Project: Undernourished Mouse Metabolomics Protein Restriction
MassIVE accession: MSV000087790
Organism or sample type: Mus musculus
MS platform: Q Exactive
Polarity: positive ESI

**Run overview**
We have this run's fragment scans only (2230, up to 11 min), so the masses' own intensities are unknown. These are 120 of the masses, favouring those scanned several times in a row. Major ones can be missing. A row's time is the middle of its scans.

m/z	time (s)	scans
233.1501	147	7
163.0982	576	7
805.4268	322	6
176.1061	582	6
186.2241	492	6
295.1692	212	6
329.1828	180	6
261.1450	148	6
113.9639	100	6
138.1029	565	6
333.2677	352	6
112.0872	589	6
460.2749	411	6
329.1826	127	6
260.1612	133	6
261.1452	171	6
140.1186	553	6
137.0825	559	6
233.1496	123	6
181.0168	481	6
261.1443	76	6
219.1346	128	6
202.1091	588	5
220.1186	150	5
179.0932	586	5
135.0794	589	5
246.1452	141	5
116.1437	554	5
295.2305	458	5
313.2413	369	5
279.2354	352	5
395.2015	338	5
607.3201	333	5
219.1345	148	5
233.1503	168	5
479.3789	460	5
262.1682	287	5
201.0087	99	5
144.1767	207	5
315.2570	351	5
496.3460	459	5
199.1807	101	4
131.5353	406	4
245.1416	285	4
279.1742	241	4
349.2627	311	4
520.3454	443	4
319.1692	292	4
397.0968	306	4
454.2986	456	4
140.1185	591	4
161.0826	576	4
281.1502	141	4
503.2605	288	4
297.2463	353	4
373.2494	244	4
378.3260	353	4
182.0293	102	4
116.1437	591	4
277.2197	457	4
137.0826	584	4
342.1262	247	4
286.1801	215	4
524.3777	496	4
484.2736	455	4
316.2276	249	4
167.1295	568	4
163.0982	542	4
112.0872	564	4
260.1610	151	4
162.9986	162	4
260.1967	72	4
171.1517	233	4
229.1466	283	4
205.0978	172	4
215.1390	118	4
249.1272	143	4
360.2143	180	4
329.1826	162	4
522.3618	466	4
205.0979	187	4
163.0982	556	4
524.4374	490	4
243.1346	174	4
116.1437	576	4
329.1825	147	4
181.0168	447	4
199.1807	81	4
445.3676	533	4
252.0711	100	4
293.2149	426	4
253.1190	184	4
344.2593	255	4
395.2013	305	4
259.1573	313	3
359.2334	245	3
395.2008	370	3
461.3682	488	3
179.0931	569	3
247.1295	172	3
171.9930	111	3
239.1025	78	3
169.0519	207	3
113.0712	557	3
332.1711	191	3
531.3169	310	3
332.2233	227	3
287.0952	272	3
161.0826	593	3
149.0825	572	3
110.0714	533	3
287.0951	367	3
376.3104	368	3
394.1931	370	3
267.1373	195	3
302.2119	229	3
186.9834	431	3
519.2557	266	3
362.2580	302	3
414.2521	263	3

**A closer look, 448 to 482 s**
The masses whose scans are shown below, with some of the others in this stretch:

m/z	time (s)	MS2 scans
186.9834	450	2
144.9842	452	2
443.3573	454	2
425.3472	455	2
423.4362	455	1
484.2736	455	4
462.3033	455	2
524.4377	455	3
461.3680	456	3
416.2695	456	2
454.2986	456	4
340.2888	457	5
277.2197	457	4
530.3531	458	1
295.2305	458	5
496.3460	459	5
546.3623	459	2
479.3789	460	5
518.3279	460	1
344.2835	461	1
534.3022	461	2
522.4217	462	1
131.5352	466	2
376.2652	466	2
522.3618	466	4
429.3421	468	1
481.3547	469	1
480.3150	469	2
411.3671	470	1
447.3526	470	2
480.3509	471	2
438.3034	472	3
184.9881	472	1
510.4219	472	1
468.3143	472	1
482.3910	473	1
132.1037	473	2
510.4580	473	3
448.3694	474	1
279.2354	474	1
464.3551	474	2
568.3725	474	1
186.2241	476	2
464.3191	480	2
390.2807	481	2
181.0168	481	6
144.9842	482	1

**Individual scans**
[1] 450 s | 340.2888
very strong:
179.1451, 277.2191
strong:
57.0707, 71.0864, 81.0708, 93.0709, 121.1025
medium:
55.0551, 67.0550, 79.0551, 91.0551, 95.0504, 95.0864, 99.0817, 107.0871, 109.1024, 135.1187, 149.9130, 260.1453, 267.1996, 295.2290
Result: Best ion formula, uncertain: C20H38NO3+. A better scan would help confirm this. Confidence 0.81.
Structure candidates for C20H34O3 [M+NH4]+, most likely first: CCCCCc1oc(CCCCCCCCC(=O)O)c(C)c1C 10%; 9-(5-hexyl-3-methylfuran-2-yl)nonanoic acid, CCCCCCc1cc(C)c(CCCCCCCCC(=O)O)o1 7%; CCCc1oc(CCCCCCCCCCC(=O)O)c(C)c1C 3%; none of these 80%

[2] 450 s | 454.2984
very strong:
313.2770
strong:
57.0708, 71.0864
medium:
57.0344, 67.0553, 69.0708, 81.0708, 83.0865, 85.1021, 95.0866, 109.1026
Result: Ion formula C21H45NO7P+; adduct and structure open. Confidence 1.00.

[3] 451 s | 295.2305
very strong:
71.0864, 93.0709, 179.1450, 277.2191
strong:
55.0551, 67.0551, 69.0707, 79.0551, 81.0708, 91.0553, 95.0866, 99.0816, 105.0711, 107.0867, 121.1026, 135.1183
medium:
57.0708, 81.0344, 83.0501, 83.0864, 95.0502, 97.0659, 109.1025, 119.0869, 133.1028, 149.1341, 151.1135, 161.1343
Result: Mass differences fit H2O to 277.2191. Ion formula C18H31O3+; adduct and structure open. Confidence 1.00. Likely class: Fatty Acyls.

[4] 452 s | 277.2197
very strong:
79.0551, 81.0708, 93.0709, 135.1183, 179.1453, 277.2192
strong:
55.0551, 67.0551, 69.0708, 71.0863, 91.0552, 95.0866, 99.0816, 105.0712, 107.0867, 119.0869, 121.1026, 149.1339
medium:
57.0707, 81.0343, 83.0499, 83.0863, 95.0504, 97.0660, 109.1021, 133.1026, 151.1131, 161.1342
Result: Fragment formulas: 135.1183 C10H15+, 107.0867 C8H11+, 93.0709 C7H9+, 81.0708 C6H9+, 79.0551 C6H7+, 67.0551 C5H7+. Best ion formula, uncertain: C18H29O2+. Confidence 0.80.

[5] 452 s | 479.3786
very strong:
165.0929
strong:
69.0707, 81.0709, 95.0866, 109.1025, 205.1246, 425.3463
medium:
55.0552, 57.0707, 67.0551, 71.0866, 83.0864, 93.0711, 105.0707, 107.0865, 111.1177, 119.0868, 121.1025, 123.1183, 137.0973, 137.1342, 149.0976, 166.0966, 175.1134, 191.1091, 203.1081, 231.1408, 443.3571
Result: Mass differences fit 3 H2O to 425.3463. Ion formula C29H51O5+; adduct and structure open.

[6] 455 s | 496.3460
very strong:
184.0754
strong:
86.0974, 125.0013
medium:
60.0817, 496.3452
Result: Ion formula C24H51NO7P+; adduct and structure open. Confidence 1.00.

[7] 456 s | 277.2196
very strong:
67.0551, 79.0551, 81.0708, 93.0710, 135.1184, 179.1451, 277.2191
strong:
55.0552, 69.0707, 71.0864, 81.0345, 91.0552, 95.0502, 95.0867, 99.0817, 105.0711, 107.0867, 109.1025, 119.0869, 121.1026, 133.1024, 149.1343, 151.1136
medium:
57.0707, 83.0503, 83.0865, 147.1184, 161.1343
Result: Ion formula C18H29O2+; adduct and structure open. Confidence 1.00.

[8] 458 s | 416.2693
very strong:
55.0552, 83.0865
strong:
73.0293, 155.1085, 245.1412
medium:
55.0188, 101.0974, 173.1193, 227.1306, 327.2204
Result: Assigned ions: 83.0865 C6H11+, 73.0293 C3H5O2+, 55.0552 C4H7+. Likely formula C21H34O7 ([M+NH4]+, ion C21H38NO7+). Confidence 0.79.

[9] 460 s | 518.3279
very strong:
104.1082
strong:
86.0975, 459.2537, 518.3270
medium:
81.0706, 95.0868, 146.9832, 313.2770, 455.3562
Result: Mass differences fit C3H9N to 459.2537. A weak lead: LPC 16:0, C24H50NO7P, [M+Na]+. A better scan would help confirm this. Confidence 0.51.

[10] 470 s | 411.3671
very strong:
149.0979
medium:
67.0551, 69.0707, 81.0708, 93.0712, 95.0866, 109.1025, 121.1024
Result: By mass alone: 121.1024 C9H13+, 95.0866 C7H11+, 81.0708 C6H9+, 69.0707 C5H9+, 67.0551 C5H7+.

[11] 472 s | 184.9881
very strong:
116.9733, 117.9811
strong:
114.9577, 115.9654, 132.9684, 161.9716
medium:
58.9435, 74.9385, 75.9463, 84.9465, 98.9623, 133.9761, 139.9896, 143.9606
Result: Likely inorganic or metal-containing ion. Confidence 0.80.

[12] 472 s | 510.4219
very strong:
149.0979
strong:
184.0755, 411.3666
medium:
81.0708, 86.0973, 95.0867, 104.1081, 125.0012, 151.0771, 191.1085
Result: By mass alone: 95.0867 C7H11+, 86.0973 C5H12N+, 81.0708 C6H9+.

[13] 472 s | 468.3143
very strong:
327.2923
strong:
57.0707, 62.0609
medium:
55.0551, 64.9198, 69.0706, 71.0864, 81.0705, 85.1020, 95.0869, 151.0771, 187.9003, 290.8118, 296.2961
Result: Mass differences fit C2H8NO4P to 327.2923. Ion formula C22H47NO7P+; adduct and structure open. A better scan would help confirm this. Confidence 0.92.

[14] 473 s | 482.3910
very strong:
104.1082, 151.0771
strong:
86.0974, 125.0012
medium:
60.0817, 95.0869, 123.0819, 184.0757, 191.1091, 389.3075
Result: By mass alone: 123.0819 C8H11O+, 104.1082 C5H14NO+, 95.0869 C7H11+, 86.0974 C5H12N+, 60.0817 C3H10N+.

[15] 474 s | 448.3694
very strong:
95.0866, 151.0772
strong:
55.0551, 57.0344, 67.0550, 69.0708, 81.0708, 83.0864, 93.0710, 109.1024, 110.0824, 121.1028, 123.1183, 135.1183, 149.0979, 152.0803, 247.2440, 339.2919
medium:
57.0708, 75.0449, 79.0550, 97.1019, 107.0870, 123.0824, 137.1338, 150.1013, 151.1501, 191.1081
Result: Ion formula C24H50NO6+; adduct and structure open. Confidence 0.96. Likely class: Glycerolipids.

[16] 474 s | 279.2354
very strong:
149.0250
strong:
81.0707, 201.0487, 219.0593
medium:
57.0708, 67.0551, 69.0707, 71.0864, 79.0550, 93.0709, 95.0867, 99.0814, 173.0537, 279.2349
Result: Best ion formula, uncertain: C18H31O2+. A better scan would help confirm this. Much of the strong signal is not assigned to this ion.

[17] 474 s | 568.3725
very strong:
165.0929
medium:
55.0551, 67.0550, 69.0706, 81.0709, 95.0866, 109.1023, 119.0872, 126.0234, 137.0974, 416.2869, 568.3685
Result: Likely formula C31H53NO6S ([M+H]+, ion C31H54NO6S+). A better scan would help confirm this. Confidence 0.80.
Structure candidates for C31H53NO6S [M+H]+, most likely first: Cc1c(C)c2c(c(C)c1O)CCC(C)(CCCC(C)CCCC(C)CCCC(C)C(=O)NCCS(=O)(=O)O)O2 (in silico) 16%; none of these 84%

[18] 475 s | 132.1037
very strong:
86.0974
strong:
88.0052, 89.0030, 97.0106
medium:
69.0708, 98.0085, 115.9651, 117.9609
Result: Mass differences fit CH2O2 to 86.0974. By mass alone: 86.0974 C5H12N+, 69.0708 C5H9+.

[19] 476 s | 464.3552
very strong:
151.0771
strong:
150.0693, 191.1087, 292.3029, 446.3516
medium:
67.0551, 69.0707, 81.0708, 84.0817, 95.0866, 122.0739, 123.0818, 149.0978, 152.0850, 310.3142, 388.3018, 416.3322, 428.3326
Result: Mass differences fit 2 H2O to 428.3326. By mass alone: 123.0818 C8H11O+, 95.0866 C7H11+, 84.0817 C5H10N+, 81.0708 C6H9+, 67.0551 C5H7+.

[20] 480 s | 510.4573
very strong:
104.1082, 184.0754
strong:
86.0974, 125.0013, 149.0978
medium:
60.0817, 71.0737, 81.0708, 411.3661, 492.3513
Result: By mass alone: 104.1082 C5H14NO+, 86.0974 C5H12N+, 60.0817 C3H10N+.

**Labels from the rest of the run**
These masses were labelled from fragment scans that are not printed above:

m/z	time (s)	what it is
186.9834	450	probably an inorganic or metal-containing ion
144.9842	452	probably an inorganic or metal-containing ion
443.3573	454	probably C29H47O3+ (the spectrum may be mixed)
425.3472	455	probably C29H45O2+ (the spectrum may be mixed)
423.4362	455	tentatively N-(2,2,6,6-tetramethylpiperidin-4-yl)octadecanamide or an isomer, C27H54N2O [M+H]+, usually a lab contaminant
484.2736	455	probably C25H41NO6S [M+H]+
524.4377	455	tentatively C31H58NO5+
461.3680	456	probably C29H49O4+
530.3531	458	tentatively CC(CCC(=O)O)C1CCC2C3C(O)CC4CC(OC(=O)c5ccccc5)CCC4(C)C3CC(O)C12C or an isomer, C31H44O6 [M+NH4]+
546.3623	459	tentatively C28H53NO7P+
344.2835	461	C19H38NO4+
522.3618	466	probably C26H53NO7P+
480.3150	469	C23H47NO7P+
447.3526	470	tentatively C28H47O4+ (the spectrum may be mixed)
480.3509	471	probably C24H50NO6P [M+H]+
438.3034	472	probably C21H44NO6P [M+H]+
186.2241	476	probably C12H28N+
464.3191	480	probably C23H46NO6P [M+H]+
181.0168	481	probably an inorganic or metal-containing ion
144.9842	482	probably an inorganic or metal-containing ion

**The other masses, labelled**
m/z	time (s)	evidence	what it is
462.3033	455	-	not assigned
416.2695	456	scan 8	probably C21H34O7 [M+NH4]+
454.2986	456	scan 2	C21H45NO7P+
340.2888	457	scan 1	tentatively C20H38NO3+
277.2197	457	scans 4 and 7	tentatively C18H29O2+
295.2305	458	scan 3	C18H31O3+
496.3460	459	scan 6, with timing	probably [M+H]+ of the molecule that gives 518.3279 (tentatively LPC 16:0)
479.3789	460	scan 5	probably C29H51O5+
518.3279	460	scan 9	tentatively LPC 16:0, C24H50NO7P [M+Na]+
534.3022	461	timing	probably [M+K]+ of the molecule that gives 518.3279 (tentatively LPC 16:0)
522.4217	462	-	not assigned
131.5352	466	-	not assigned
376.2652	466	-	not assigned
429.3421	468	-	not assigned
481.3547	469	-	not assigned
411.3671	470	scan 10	not assigned
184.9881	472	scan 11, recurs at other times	probably an inorganic or metal-containing ion (perhaps background, or a peak's tail)
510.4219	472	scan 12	not assigned
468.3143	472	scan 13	probably C22H47NO7P+
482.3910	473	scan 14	not assigned
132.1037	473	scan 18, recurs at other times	not assigned (perhaps background, or a peak's tail)
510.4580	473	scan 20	not assigned
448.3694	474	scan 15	C24H50NO6+
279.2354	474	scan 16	tentatively C18H31O2+ (the spectrum may be mixed)
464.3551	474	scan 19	not assigned
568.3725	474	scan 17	probably C31H53NO6S [M+H]+
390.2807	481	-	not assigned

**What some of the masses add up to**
- At 460 s, 3 masses probably come from one molecule, tentatively LPC 16:0 (C24H50NO7P): 518.3279 [M+Na]+, 496.3460 [M+H]+ and 534.3022 [M+K]+.